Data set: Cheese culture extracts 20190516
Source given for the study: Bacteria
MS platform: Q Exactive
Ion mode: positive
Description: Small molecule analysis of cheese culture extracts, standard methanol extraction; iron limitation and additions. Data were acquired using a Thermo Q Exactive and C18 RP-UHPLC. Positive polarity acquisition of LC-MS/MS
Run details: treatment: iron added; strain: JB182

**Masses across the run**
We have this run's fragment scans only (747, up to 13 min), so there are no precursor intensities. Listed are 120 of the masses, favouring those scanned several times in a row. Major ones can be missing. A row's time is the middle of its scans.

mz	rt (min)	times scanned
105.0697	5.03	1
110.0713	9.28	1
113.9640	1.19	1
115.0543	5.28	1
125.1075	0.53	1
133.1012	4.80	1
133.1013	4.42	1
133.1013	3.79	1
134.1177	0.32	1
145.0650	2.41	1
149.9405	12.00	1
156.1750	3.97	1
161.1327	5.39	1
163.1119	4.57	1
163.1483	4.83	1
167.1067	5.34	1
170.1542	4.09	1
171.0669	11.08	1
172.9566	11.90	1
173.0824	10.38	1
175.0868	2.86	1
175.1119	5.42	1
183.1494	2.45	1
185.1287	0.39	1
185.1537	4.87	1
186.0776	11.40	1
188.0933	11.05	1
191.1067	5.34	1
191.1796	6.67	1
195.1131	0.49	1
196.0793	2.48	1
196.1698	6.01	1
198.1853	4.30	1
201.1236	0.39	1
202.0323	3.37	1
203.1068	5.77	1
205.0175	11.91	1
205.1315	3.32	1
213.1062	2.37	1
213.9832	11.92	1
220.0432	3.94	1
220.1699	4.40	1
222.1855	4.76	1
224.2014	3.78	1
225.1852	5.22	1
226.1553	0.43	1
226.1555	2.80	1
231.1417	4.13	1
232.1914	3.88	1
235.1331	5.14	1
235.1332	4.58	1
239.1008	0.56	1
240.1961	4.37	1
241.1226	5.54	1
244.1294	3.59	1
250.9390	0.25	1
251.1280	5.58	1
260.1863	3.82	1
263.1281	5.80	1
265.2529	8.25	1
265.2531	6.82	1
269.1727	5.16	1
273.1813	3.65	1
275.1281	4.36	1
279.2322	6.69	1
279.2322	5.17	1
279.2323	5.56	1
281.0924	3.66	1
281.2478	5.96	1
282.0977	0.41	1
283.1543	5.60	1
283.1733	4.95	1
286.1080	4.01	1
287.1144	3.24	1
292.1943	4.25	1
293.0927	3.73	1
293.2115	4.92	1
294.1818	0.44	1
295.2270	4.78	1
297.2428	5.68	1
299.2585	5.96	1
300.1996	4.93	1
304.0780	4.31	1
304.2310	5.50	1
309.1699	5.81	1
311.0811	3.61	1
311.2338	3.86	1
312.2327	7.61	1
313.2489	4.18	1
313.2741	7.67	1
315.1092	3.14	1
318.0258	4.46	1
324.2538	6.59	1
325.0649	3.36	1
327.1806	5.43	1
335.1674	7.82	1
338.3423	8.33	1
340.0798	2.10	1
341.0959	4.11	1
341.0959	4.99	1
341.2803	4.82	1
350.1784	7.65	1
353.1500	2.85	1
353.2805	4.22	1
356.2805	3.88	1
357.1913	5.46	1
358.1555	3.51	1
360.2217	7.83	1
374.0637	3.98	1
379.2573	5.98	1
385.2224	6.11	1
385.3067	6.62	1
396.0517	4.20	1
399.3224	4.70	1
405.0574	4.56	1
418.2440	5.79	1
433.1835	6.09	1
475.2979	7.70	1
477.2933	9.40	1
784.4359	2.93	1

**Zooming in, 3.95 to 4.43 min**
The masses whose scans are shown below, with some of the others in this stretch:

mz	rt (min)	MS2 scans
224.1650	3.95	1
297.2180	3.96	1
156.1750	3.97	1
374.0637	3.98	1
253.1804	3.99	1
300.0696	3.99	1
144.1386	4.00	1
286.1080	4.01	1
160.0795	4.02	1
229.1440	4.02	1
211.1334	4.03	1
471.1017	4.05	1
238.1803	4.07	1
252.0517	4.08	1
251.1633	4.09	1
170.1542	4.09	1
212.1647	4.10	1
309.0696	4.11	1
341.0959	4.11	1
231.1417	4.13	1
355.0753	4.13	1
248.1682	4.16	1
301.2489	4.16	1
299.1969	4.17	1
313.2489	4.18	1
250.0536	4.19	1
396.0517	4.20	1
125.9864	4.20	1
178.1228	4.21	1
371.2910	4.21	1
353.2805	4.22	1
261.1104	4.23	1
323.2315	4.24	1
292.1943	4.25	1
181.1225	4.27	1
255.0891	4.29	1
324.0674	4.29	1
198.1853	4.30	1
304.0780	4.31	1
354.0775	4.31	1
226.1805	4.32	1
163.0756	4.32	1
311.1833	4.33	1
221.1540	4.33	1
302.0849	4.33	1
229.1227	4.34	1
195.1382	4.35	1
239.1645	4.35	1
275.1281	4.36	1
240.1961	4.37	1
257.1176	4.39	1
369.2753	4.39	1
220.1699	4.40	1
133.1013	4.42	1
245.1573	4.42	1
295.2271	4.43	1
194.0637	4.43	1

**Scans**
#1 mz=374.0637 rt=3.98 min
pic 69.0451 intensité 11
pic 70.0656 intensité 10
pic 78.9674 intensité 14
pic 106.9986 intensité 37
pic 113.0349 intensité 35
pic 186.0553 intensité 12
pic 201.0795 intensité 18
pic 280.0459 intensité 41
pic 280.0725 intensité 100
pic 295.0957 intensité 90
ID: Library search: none. Ranked ion formulas (unconfirmed): C17H16N3O3S2+ 0.55. Top candidate: [M+H]+ of C17H15N3O3S2. Under C17H16N3O3S2+: assigned product ions: 280.0725 C15H10N3O3+, 280.0459 C13H14NO2S2+, 186.0553 C11H8NO2+, 113.0349 C4H5N2O2+, 106.9986 C3H7S2+, 78.9674 CH3S2+, 70.0656 C4H8N+, 69.0451 C3H5N2+.

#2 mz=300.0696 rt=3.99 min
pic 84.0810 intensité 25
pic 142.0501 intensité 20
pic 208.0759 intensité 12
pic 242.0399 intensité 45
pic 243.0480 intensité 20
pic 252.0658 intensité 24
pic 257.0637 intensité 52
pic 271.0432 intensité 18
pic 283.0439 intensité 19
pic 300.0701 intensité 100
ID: Ion formula C16H14NO3S+; adduct and structure open.
Annotated peaks: 300.0701 = C16H14NO3S+ precursor | 271.0432 = C15H11O3S+ (CH3N lost) | 257.0637 = C15H13O2S+ (HNCO lost) | 252.0658 = C15H10NO3+ (CH4S lost) | 243.0480 = C14H11O2S+ (C2H3NO lost) | 242.0399 = C14H10O2S+• | 208.0759 = C14H10NO+ (C2H4O2S lost) | 142.0501 = C6H8NO3+

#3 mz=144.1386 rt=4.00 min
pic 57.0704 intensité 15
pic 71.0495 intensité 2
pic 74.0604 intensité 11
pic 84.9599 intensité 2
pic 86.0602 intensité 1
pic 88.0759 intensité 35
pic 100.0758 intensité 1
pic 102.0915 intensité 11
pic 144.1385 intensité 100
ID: Ion formula probably C8H18NO+. This spectrum alone may not be enough to confirm it.
Annotated peaks: 144.1385 = C8H18NO+ precursor | 102.0915 = C5H12NO+ (C3H6 lost) | 88.0759 = C4H10NO+ (C4H8 lost) | 74.0604 = C3H8NO+ (C5H10 lost) | 71.0495 = C4H7O+ (C4H11N lost) | 57.0704 = C4H9+ (C4H9NO lost)
Chance of each structure for C8H17NO [M+H]+: 0.26 Octanamide, CCCCCCCC(N)=O | 0.74 not listed

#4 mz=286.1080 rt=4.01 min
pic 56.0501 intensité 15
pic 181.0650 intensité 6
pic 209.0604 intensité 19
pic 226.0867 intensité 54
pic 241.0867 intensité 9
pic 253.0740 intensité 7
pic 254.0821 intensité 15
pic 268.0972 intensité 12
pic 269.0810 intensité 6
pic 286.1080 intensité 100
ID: Ion formula C16H16NO4+; adduct and structure open.
Annotated peaks: 286.1080 = C16H16NO4+ precursor | 269.0810 = C16H13O4+ (NH3 lost) | 268.0972 = C16H14NO3+ (H2O lost) | 254.0821 = C15H12NO3+ (CH4O lost) | 253.0740 = C15H11NO3+• | 241.0867 = C15H13O3+ (CH3NO lost) | 226.0867 = C14H12NO2+ (C2H4O2 lost) | 209.0604 = C14H9O2+ (C2H7NO2 lost) | 181.0650 = C13H9O+ | 56.0501 = C3H6N+

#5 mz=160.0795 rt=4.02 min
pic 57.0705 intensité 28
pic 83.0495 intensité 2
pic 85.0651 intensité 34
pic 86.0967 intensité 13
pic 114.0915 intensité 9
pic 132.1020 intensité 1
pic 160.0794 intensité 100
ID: Ion formula probably C7H14NOS+.
Annotated peaks: 160.0794 = C7H14NOS+ precursor | 114.0915 = C6H12NO+ (CH2S lost) | 86.0967 = C5H12N+ (C2H2OS lost) | 85.0651 = C5H9O+ (C2H5NS lost) | 83.0495 = C5H7O+ (C2H7NS lost) | 57.0705 = C4H9+

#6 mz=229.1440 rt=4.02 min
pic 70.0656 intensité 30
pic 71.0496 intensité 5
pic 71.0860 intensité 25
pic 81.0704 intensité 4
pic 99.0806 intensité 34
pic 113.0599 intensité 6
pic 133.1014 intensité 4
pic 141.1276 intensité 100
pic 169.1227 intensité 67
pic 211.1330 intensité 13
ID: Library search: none. Formula: undetermined. Neutral losses: H2O to 211.1330, C2H4O2 to 169.1227. Fragments with one fitting formula: 169.1227 C10H17O2+, 141.1276 C9H17O+, 113.0599 C6H9O2+, 99.0806 C6H11O+, 71.0860 C5H11+, 70.0656 C4H8N+.

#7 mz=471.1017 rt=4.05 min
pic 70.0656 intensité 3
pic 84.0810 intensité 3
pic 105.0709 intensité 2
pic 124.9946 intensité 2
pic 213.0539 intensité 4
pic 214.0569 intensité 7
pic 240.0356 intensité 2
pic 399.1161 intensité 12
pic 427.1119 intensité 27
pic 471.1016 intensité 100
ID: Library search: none. Formula: undetermined. Neutral losses: CO2 to 427.1119. Fragments with one fitting formula: 84.0810 C5H10N+, 70.0656 C4H8N+.

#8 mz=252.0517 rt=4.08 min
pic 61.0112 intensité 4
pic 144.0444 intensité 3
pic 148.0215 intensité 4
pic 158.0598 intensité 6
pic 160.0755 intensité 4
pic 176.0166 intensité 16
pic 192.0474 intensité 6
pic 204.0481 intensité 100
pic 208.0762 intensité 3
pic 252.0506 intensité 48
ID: Ion formula probably C12H14NOS2+.
Annotated peaks: 252.0506 = C12H14NOS2+ precursor | 204.0481 = C11H10NOS+ (CH4S lost) | 192.0474 = C10H10NOS+ (C2H4S lost) | 176.0166 = C9H6NOS+ (C3H8S lost) | 158.0598 = C10H8NO+ (C2H6S2 lost) | 61.0112 = C2H5S+

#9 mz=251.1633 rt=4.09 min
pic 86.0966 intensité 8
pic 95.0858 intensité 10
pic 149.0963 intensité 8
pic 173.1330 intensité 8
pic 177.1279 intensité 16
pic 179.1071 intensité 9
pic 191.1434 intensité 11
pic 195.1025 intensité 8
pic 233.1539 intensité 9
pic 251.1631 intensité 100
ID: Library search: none. Formula: undetermined. Neutral losses: H2O to 233.1539. Fragments with one fitting formula: 173.1330 C13H17+, 149.0963 C10H13O+, 95.0858 C7H11+, 86.0966 C5H12N+.

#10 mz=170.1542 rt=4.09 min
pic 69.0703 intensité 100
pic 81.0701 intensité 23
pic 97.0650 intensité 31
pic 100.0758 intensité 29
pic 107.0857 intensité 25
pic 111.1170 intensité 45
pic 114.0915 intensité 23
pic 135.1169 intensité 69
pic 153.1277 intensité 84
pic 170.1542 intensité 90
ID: Ion formula C10H20NO+; adduct and structure open.
Annotated peaks: 170.1542 = C10H20NO+ precursor | 153.1277 = C10H17O+ (NH3 lost) | 135.1169 = C10H15+ (H2O + NH3 lost) | 114.0915 = C6H12NO+ (C4H8 lost) | 111.1170 = C8H15+ (C2H5NO lost) | 107.0857 = C8H11+ | 100.0758 = C5H10NO+ (C5H10 lost) | 97.0650 = C6H9O+ (C4H11N lost) | 81.0701 = C6H9+ (C4H11NO lost) | 69.0703 = C5H9+

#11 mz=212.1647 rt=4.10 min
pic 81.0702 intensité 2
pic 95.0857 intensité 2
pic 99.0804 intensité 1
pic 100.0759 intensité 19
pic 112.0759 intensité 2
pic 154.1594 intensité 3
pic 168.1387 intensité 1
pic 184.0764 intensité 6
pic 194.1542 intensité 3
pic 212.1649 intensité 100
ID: Ion formula C12H22NO2+; adduct and structure open.
Annotated peaks: 212.1649 = C12H22NO2+ precursor | 194.1542 = C12H20NO+ (H2O lost) | 168.1387 = C10H18NO+ (C2H4O lost) | 154.1594 = C10H20N+ (C2H2O2 lost) | 112.0759 = C6H10NO+ | 100.0759 = C5H10NO+ | 99.0804 = C6H11O+ | 95.0857 = C7H11+ | 81.0702 = C6H9+

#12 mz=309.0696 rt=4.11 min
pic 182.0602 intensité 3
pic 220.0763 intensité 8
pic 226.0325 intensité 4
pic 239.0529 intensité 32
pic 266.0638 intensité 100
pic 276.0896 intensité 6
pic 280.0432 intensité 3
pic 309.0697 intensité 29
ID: Ion formula C17H13N2O2S+; adduct and structure open.
Annotated peaks: 309.0697 = C17H13N2O2S+ precursor | 266.0638 = C16H12NOS+ (HNCO lost) | 239.0529 = C15H11OS+ (C2H2N2O lost) | 220.0763 = C15H10NO+ (C2H3NOS lost)

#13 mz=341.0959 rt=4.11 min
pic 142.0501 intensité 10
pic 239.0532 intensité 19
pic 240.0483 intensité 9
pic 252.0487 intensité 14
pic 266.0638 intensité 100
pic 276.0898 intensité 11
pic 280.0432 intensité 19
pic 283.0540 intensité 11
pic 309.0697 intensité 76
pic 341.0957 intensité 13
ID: Ion formula probably C18H17N2O3S+.
Annotated peaks: 341.0957 = C18H17N2O3S+ precursor | 309.0697 = C17H13N2O2S+ (CH4O lost) | 283.0540 = C15H11N2O2S+ (C3H6O lost) | 280.0432 = C16H10NO2S+ (C2H7NO lost) | 276.0898 = C17H12N2O2+• | 266.0638 = C16H12NOS+ (C2H5NO2 lost) | 252.0487 = C15H10NOS+ (C3H7NO2 lost) | 240.0483 = C14H10NOS+ | 239.0532 = C15H11OS+ | 142.0501 = C6H8NO3+

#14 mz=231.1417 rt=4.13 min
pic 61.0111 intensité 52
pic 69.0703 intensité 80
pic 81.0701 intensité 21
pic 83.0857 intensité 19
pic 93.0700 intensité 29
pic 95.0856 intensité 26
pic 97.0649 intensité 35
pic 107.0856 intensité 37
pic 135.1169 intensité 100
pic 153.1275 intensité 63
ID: Ion formula C12H23O2S+; adduct and structure open.
Annotated peaks: 153.1275 = C10H17O+ (C2H6OS lost) | 135.1169 = C10H15+ | 107.0856 = C8H11+ | 97.0649 = C6H9O+ | 95.0856 = C7H11+ | 93.0700 = C7H9+ | 83.0857 = C6H11+ | 81.0701 = C6H9+ | 69.0703 = C5H9+ | 61.0111 = C2H5S+

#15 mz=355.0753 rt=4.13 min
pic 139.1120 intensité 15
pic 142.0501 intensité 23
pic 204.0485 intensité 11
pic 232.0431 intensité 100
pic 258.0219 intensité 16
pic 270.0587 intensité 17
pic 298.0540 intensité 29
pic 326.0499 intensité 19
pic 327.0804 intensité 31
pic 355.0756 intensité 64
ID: Ion C18H15N2O4S+, likely [M+H]+ of C18H14N2O4S; structure open.
Annotated peaks: 355.0756 = C18H15N2O4S+ precursor | 327.0804 = C17H15N2O3S+ (CO lost) | 298.0540 = C16H12NO3S+ (C2H3NO lost) | 270.0587 = C15H12NO2S+ (C3H3NO2 lost) | 258.0219 = C13H8NO3S+ (C5H7NO lost) | 232.0431 = C12H10NO2S+ | 204.0485 = C11H10NOS+ | 142.0501 = C6H8NO3+

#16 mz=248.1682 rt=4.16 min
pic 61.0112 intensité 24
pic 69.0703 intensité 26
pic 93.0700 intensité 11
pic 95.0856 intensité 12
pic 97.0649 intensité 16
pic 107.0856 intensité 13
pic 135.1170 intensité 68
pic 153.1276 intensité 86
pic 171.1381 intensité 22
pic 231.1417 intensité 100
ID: Ion formula C12H26NO2S+; adduct and structure open.
Annotated peaks: 231.1417 = C12H23O2S+ (NH3 lost) | 171.1381 = C10H19O2+ (C2H7NS lost) | 153.1276 = C10H17O+ | 135.1170 = C10H15+ | 107.0856 = C8H11+ | 97.0649 = C6H9O+ | 95.0856 = C7H11+ | 93.0700 = C7H9+ | 69.0703 = C5H9+ | 61.0112 = C2H5S+

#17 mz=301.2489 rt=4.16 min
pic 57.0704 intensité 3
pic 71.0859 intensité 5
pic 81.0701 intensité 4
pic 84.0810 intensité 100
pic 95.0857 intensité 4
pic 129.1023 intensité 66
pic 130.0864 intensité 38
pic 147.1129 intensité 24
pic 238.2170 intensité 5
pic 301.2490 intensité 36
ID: [M+H]+ of Lys-C10:0 (C16H32N2O3); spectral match. C(CCCCN)(NC(=O)CCCCCCCCC)C(=O)O The spectrum does not separate it from C10:0 N-Acyl Lysine (CCCCCCCCCC(=O)NCCCCC(N)C(=O)O).
Annotated peaks: 301.2490 = C16H33N2O3+ precursor | 238.2170 = C15H28NO+ (CH5NO2 lost) | 147.1129 = C6H15N2O2+ | 130.0864 = C6H12NO2+ | 129.1023 = C6H13N2O+ | 95.0857 = C7H11+ | 84.0810 = C5H10N+ | 81.0701 = C6H9+ | 71.0859 = C5H11+ | 57.0704 = C4H9+

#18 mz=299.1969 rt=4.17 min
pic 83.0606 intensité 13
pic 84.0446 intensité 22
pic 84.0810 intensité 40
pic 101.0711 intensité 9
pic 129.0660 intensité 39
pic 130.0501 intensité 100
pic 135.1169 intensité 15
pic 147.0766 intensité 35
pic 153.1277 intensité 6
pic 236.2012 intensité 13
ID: Ion formula C15H27N2O4+; adduct and structure open. Likely class: Carboxylic acids and derivatives.
Annotated peaks: 153.1277 = C10H17O+ | 147.0766 = C5H11N2O3+ | 135.1169 = C10H15+ | 130.0501 = C5H8NO3+ | 129.0660 = C5H9N2O2+ | 101.0711 = C4H9N2O+ | 84.0810 = C5H10N+ | 84.0446 = C4H6NO+ | 83.0606 = C4H7N2+

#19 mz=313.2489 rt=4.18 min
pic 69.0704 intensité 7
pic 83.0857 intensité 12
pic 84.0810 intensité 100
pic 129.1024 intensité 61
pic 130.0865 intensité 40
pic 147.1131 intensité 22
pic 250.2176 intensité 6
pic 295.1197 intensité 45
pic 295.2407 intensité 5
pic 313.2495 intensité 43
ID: Ion formula C17H33N2O3+; adduct and structure open. Likely class: Carboxylic acids and derivatives.
Annotated peaks: 313.2495 = C17H33N2O3+ precursor | 250.2176 = C16H28NO+ (CH5NO2 lost) | 147.1131 = C6H15N2O2+ | 130.0865 = C6H12NO2+ | 129.1024 = C6H13N2O+ | 84.0810 = C5H10N+ | 83.0857 = C6H11+ | 69.0704 = C5H9+

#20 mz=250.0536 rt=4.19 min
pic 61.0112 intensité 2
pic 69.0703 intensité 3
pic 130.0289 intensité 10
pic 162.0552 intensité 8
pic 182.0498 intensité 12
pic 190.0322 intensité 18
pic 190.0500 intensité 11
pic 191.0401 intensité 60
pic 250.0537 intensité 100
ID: Ion formula probably C12H12NO3S+.
Annotated peaks: 250.0537 = C12H12NO3S+ precursor | 191.0401 = C10H9NOS+• | 190.0500 = C10H8NO3+ (C2H4S lost) | 190.0322 = C10H8NOS+ (C2H4O2 lost) | 162.0552 = C9H8NO2+ (C3H4OS lost) | 61.0112 = C2H5S+
Chance of each structure for C12H11NO3S [M+H]+: 0.16 COC(=O)C12SCCN1C(=O)c1ccccc12 (in silico) | 0.84 not listed

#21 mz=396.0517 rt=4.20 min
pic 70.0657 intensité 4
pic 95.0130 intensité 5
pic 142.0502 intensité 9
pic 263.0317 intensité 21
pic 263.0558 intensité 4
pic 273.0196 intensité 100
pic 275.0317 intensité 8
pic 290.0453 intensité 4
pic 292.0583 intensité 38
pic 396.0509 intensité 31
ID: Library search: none. Ranked ion formulas (unconfirmed): C15H19KNO7S+ 0.48; C18H15NNaO6S+ 0.16. Fragments with one fitting formula: 142.0502 C6H8NO3+.

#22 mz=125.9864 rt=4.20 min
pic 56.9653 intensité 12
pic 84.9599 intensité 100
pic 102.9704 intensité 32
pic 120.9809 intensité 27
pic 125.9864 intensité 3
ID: Reads as calcium adduct ion (CaC3H4NO2+).

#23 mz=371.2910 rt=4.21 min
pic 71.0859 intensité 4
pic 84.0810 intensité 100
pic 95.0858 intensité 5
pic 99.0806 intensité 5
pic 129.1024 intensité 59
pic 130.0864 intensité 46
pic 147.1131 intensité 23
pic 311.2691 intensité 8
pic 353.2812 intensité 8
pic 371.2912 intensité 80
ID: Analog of Lys-C14:0 (CCCCCCCCCCCCCC(=O)NC(CCCCN)C(=O)O); mass difference +13.9793, +O -H2. Formula C20H38N2O4, [M+H]+. Suggests CH2 oxidized to a carbonyl.
Annotated peaks: 371.2912 = C20H39N2O4+ precursor | 353.2812 = C20H37N2O3+ (H2O lost) | 147.1131 = C6H15N2O2+ | 130.0864 = C6H12NO2+ | 129.1024 = C6H13N2O+ | 99.0806 = C6H11O+ | 95.0858 = C7H11+ | 84.0810 = C5H10N+ | 71.0859 = C5H11+

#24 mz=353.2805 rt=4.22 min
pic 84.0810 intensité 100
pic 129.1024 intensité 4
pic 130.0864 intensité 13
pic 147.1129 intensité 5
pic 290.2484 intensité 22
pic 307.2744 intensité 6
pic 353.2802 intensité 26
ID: Comes out with scan 23, and the two masses fit one molecule, C20H38N2O4, as [M+H]+ there and [M+H-H2O]+ here. So this ion is probably C20H37N2O3+.
Annotated peaks: 353.2802 = C20H37N2O3+ precursor | 307.2744 = C19H35N2O+ (CH2O2 lost) | 290.2484 = C19H32NO+ (CH5NO2 lost) | 147.1129 = C6H15N2O2+ | 130.0864 = C6H12NO2+ | 129.1024 = C6H13N2O+ | 84.0810 = C5H10N+

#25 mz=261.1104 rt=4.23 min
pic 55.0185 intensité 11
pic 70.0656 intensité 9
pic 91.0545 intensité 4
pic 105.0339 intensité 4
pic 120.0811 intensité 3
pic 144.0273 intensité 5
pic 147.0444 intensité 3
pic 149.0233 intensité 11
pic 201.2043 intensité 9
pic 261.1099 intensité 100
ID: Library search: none. Formula: undetermined. Fragments with one fitting formula: 120.0811 C8H10N+, 91.0545 C7H7+, 70.0656 C4H8N+.

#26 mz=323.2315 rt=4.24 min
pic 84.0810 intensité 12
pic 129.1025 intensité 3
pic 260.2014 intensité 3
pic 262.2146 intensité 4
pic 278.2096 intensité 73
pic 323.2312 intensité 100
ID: Appears at about the same time as scan 17, and the two masses fit one molecule, C16H32N2O3, as [M+H]+ there and [M+Na]+ here. That would make the ion C16H32N2NaO3+.
Annotated peaks: 323.2312 = C16H32N2NaO3+ precursor | 278.2096 = C15H29NNaO2+ (CH3NO lost) | 262.2146 = C15H29NNaO+ (CH3NO2 lost) | 129.1025 = C6H13N2O+ | 84.0810 = C5H10N+

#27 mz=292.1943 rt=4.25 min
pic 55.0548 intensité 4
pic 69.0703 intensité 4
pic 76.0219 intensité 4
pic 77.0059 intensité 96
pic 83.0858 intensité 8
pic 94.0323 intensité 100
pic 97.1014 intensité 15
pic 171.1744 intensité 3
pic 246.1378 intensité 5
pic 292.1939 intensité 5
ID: Formula C14H29NO3S ([M+H]+), rings plus double bonds: 1. No structure assigned.
Annotated peaks: 292.1939 = C14H30NO3S+ precursor | 97.1014 = C7H13+ | 94.0323 = C2H8NOS+ | 83.0858 = C6H11+ | 77.0059 = C2H5OS+ | 69.0703 = C5H9+

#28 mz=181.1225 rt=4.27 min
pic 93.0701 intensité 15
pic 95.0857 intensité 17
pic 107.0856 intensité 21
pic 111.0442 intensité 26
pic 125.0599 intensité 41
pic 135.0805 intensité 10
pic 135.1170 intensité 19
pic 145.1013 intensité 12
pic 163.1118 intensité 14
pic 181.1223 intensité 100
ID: Ion C11H17O2+, likely [M+H]+ of C11H16O2; structure open.
Annotated peaks: 181.1223 = C11H17O2+ precursor | 163.1118 = C11H15O+ (H2O lost) | 145.1013 = C11H13+ (2 H2O lost) | 135.1170 = C10H15+ (CH2O2 lost) | 135.0805 = C9H11O+ (C2H6O lost) | 125.0599 = C7H9O2+ (C4H8 lost) | 111.0442 = C6H7O2+ (C5H10 lost) | 107.0856 = C8H11+ (C3H6O2 lost) | 95.0857 = C7H11+ (C4H6O2 lost) | 93.0701 = C7H9+ (C4H8O2 lost)

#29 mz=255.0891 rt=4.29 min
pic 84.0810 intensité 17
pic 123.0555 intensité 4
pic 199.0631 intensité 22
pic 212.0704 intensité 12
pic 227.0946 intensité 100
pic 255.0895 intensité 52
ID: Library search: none. Ranked ion formulas (unconfirmed): C12H16ClN2O2+ 0.13. Neutral losses: CO to 227.0946. Fragments with one fitting formula: 84.0810 C5H10N+.

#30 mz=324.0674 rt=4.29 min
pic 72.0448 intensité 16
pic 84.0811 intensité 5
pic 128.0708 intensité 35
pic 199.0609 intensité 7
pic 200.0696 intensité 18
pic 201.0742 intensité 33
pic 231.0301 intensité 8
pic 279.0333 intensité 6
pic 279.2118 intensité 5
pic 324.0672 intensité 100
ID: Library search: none. Formula: undetermined. Fragments with one fitting formula: 128.0708 C6H10NO2+, 84.0811 C5H10N+, 72.0448 C3H6NO+.

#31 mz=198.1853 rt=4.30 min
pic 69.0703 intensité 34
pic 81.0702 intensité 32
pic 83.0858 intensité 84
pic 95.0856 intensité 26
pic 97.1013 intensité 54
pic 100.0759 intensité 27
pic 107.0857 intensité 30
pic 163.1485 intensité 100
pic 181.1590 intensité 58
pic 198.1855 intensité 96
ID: Ion formula C12H24NO+; adduct and structure open.
Annotated peaks: 198.1855 = C12H24NO+ precursor | 181.1590 = C12H21O+ (NH3 lost) | 163.1485 = C12H19+ (H2O + NH3 lost) | 107.0857 = C8H11+ | 100.0759 = C5H10NO+ (C7H14 lost) | 97.1013 = C7H13+ | 95.0856 = C7H11+ | 83.0858 = C6H11+ | 81.0702 = C6H9+ | 69.0703 = C5H9+

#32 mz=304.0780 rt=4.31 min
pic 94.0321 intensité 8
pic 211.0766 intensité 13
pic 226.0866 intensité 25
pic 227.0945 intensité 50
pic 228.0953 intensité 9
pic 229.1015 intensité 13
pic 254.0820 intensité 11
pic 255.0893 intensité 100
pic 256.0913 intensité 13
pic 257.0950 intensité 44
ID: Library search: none. Formula: undetermined.

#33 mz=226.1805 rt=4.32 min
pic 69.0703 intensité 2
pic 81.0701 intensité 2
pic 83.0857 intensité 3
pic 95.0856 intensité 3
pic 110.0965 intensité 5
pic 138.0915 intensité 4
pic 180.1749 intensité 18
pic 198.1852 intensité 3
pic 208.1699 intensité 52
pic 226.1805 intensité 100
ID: Ion formula C13H24NO2+; adduct and structure open.
Annotated peaks: 226.1805 = C13H24NO2+ precursor | 208.1699 = C13H22NO+ (H2O lost) | 198.1852 = C12H24NO+ (CO lost) | 180.1749 = C12H22N+ (CH2O2 lost) | 138.0915 = C8H12NO+ (C5H12O lost) | 110.0965 = C7H12N+ | 95.0856 = C7H11+ | 83.0857 = C6H11+ | 81.0701 = C6H9+

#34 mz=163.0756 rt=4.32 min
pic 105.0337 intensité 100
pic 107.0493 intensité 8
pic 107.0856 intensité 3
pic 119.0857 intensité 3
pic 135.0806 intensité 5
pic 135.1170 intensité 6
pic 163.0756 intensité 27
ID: Ion formula C10H11O2+; adduct and structure open.
Annotated peaks: 163.0756 = C10H11O2+ precursor | 135.0806 = C9H11O+ (CO lost) | 107.0493 = C7H7O+ (C3H4O lost) | 105.0337 = C7H5O+ (C3H6O lost)

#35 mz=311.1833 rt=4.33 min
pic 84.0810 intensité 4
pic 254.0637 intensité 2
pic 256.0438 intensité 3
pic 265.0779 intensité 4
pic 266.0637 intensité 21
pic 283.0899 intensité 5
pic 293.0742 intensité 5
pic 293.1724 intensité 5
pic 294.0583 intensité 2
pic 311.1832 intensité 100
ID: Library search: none. Formula: undetermined. Neutral losses: H2O to 293.1724. Fragments with one fitting formula: 84.0810 C5H10N+.

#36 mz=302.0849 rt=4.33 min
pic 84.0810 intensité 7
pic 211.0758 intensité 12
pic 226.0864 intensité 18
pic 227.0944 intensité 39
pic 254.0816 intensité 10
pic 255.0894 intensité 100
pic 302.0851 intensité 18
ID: Formula only (level 4): C16H15NO3S, [M+H]+.
Annotated peaks: 302.0851 = C16H16NO3S+ precursor | 255.0894 = C15H13NO3+• | 254.0816 = C15H12NO3+ (CH4S lost) | 227.0944 = C14H13NO2+• | 226.0864 = C14H12NO2+ (C2H4OS lost) | 211.0758 = C14H11O2+ (C2H5NOS lost) | 84.0810 = C5H10N+

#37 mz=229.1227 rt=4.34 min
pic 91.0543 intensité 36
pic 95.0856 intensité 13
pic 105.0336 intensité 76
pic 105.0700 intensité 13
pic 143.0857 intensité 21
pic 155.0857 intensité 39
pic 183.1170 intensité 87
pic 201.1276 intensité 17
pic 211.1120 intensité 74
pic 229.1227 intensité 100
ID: Ion formula C15H17O2+; adduct and structure open.
Annotated peaks: 229.1227 = C15H17O2+ precursor | 211.1120 = C15H15O+ (H2O lost) | 201.1276 = C14H17O+ (CO lost) | 183.1170 = C14H15+ (CH2O2 lost) | 155.0857 = C12H11+ (C3H6O2 lost) | 143.0857 = C11H11+ (C4H6O2 lost) | 105.0700 = C8H9+ | 105.0336 = C7H5O+ | 95.0856 = C7H11+ | 91.0543 = C7H7+

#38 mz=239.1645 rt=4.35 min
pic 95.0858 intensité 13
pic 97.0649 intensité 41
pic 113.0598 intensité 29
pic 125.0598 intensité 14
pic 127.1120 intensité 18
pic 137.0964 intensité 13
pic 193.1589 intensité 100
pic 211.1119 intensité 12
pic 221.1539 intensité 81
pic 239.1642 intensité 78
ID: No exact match. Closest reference: 5-(6-Methyl-6-hydroxyheptyl)furan-2(5H)-one, CC(C)(O)CCCCCC1C=CC(=O)O1 ([M+H-H2O]+ 195.1380), shifted by +44.0262 (+C2H4O). Ion formula C14H23O3+. The scaffold is a hypothesis.
Annotated peaks: 239.1642 = C14H23O3+ precursor | 221.1539 = C14H21O2+ (H2O lost) | 193.1589 = C13H21O+ (CH2O2 lost) | 137.0964 = C9H13O+ | 127.1120 = C8H15O+ | 125.0598 = C7H9O2+ | 113.0598 = C6H9O2+ | 97.0649 = C6H9O+ | 95.0858 = C7H11+

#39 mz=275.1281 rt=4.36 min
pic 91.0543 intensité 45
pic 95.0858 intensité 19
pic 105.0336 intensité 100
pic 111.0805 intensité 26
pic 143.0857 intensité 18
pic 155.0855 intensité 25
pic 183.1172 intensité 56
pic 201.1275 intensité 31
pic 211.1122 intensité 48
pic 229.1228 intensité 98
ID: Ion formula C16H19O4+; adduct and structure open.
Annotated peaks: 229.1228 = C15H17O2+ (CH2O2 lost) | 211.1122 = C15H15O+ (CH2O2 + H2O lost) | 201.1275 = C14H17O+ (C2H2O3 lost) | 183.1172 = C14H15+ (C2H4O4 lost) | 155.0855 = C12H11+ | 143.0857 = C11H11+ | 111.0805 = C7H11O+ | 105.0336 = C7H5O+ | 95.0858 = C7H11+ | 91.0543 = C7H7+

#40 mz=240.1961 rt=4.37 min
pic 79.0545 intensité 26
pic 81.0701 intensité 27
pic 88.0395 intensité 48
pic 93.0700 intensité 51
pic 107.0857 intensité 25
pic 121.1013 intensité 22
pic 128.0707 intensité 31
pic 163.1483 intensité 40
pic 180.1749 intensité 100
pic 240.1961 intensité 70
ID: Ion formula C14H26NO2+; adduct and structure open.
Annotated peaks: 240.1961 = C14H26NO2+ precursor | 180.1749 = C12H22N+ (C2H4O2 lost) | 163.1483 = C12H19+ (C2H7NO2 lost) | 128.0707 = C6H10NO2+ | 121.1013 = C9H13+ | 107.0857 = C8H11+ | 93.0700 = C7H9+ | 88.0395 = C3H6NO2+ | 81.0701 = C6H9+ | 79.0545 = C6H7+

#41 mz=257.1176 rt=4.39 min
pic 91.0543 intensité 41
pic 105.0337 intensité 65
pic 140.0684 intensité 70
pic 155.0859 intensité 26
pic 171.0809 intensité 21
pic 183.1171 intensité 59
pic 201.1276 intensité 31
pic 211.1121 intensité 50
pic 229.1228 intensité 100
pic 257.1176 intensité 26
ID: Ion formula C16H17O3+; adduct and structure open.
Annotated peaks: 257.1176 = C16H17O3+ precursor | 229.1228 = C15H17O2+ (CO lost) | 211.1121 = C15H15O+ (CH2O2 lost) | 201.1276 = C14H17O+ (C2O2 lost) | 183.1171 = C14H15+ (C2H2O3 lost) | 171.0809 = C12H11O+ (C4H6O2 lost) | 155.0859 = C12H11+ | 105.0337 = C7H5O+ | 91.0543 = C7H7+

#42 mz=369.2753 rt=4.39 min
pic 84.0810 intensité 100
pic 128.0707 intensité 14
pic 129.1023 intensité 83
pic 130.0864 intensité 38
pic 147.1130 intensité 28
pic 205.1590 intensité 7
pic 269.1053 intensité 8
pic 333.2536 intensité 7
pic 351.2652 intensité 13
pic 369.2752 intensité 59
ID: Level 3: related to FA 14:3 amide of lysine, with +H2O (+18.0106 Da). Ion formula C20H37N2O4+. Suggests water added: a hydrated form, or a less dehydrated ion of the same compound. Treat the relationship as a lead only.
Annotated peaks: 369.2752 = C20H37N2O4+ precursor | 351.2652 = C20H35N2O3+ (H2O lost) | 333.2536 = C20H33N2O2+ (2 H2O lost) | 205.1590 = C14H21O+ | 147.1130 = C6H15N2O2+ | 130.0864 = C6H12NO2+ | 129.1023 = C6H13N2O+ | 128.0707 = C6H10NO2+ | 84.0810 = C5H10N+

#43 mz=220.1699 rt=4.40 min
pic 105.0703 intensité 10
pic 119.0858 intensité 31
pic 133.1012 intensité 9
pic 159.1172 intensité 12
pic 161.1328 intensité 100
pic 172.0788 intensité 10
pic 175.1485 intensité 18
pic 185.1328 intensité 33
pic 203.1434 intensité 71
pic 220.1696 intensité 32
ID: Ion formula C14H22NO+; adduct and structure open.
Annotated peaks: 220.1696 = C14H22NO+ precursor | 203.1434 = C14H19O+ (NH3 lost) | 185.1328 = C14H17+ (H2O + NH3 lost) | 175.1485 = C13H19+ (CH3NO lost) | 161.1328 = C12H17+ (C2H5NO lost) | 159.1172 = C12H15+ (C2H7NO lost) | 133.1012 = C10H13+ (C4H9NO lost) | 119.0858 = C9H11+ | 105.0703 = C8H9+

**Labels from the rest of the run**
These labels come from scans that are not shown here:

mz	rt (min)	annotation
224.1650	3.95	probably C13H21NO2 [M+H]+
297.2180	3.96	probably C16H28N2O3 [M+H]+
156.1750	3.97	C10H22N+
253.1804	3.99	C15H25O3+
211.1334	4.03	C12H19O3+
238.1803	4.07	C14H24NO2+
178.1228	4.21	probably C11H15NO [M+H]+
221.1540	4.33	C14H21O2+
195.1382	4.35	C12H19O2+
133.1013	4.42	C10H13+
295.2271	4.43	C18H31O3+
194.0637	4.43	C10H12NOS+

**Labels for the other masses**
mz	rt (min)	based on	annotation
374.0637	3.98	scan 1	not assigned
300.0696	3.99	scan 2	C16H14NO3S+
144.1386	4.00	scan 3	tentatively C8H18NO+
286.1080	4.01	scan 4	C16H16NO4+
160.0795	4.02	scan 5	tentatively C7H14NOS+
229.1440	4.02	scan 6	not assigned
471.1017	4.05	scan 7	not assigned
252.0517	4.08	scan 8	tentatively C12H14NOS2+
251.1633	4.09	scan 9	not assigned
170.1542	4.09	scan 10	C10H20NO+
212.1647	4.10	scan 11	C12H22NO2+
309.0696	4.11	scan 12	C17H13N2O2S+
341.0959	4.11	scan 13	tentatively C18H17N2O3S+
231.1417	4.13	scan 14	C12H23O2S+
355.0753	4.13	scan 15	probably C18H14N2O4S [M+H]+
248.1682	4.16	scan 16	C12H26NO2S+
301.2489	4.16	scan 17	putatively Lys-C10:0 or an isomer, C16H32N2O3 [M+H]+
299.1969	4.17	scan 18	C15H27N2O4+
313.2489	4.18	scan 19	C17H33N2O3+
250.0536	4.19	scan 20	tentatively C12H12NO3S+
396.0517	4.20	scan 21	not assigned
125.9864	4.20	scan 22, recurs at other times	probably a calcium adduct ion (perhaps background, or a peak's tail)
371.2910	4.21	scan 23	probably C20H38N2O4 [M+H]+
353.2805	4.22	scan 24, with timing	probably [M+H-H2O]+ of the molecule that gives 371.2910 (C20H38N2O4)
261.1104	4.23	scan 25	not assigned
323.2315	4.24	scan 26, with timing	probably [M+Na]+ of the molecule that gives 301.2489 (putatively Lys-C10:0 or an isomer)
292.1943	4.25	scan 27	probably C14H29NO3S [M+H]+
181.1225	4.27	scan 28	probably C11H16O2 [M+H]+
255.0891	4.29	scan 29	not assigned
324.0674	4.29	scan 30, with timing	probably [M+Na]+ of the molecule that gives 302.0849 (C16H15NO3S)
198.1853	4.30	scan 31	C12H24NO+
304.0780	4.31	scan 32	not assigned
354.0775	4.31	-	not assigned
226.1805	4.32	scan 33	C13H24NO2+
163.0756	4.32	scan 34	C10H11O2+
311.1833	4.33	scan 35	not assigned
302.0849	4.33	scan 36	probably C16H15NO3S [M+H]+
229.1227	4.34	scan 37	C15H17O2+
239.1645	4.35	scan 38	C14H23O3+
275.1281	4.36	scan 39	C16H19O4+
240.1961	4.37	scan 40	C14H26NO2+
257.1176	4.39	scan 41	C16H17O3+
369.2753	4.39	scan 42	C20H37N2O4+
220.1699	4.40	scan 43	C14H22NO+
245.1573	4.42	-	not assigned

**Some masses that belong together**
- At 4.16 min, 2 masses probably come from one molecule, putatively Lys-C10:0 or an isomer (C16H32N2O3): 301.2489 [M+H]+ and 323.2315 [M+Na]+.
- At 4.21 min, 2 masses probably come from one molecule, C20H38N2O4: 371.2910 [M+H]+ and 353.2805 [M+H-H2O]+.
- At 4.33 min, 2 masses probably come from one molecule, C16H15NO3S: 302.0849 [M+H]+ and 324.0674 [M+Na]+.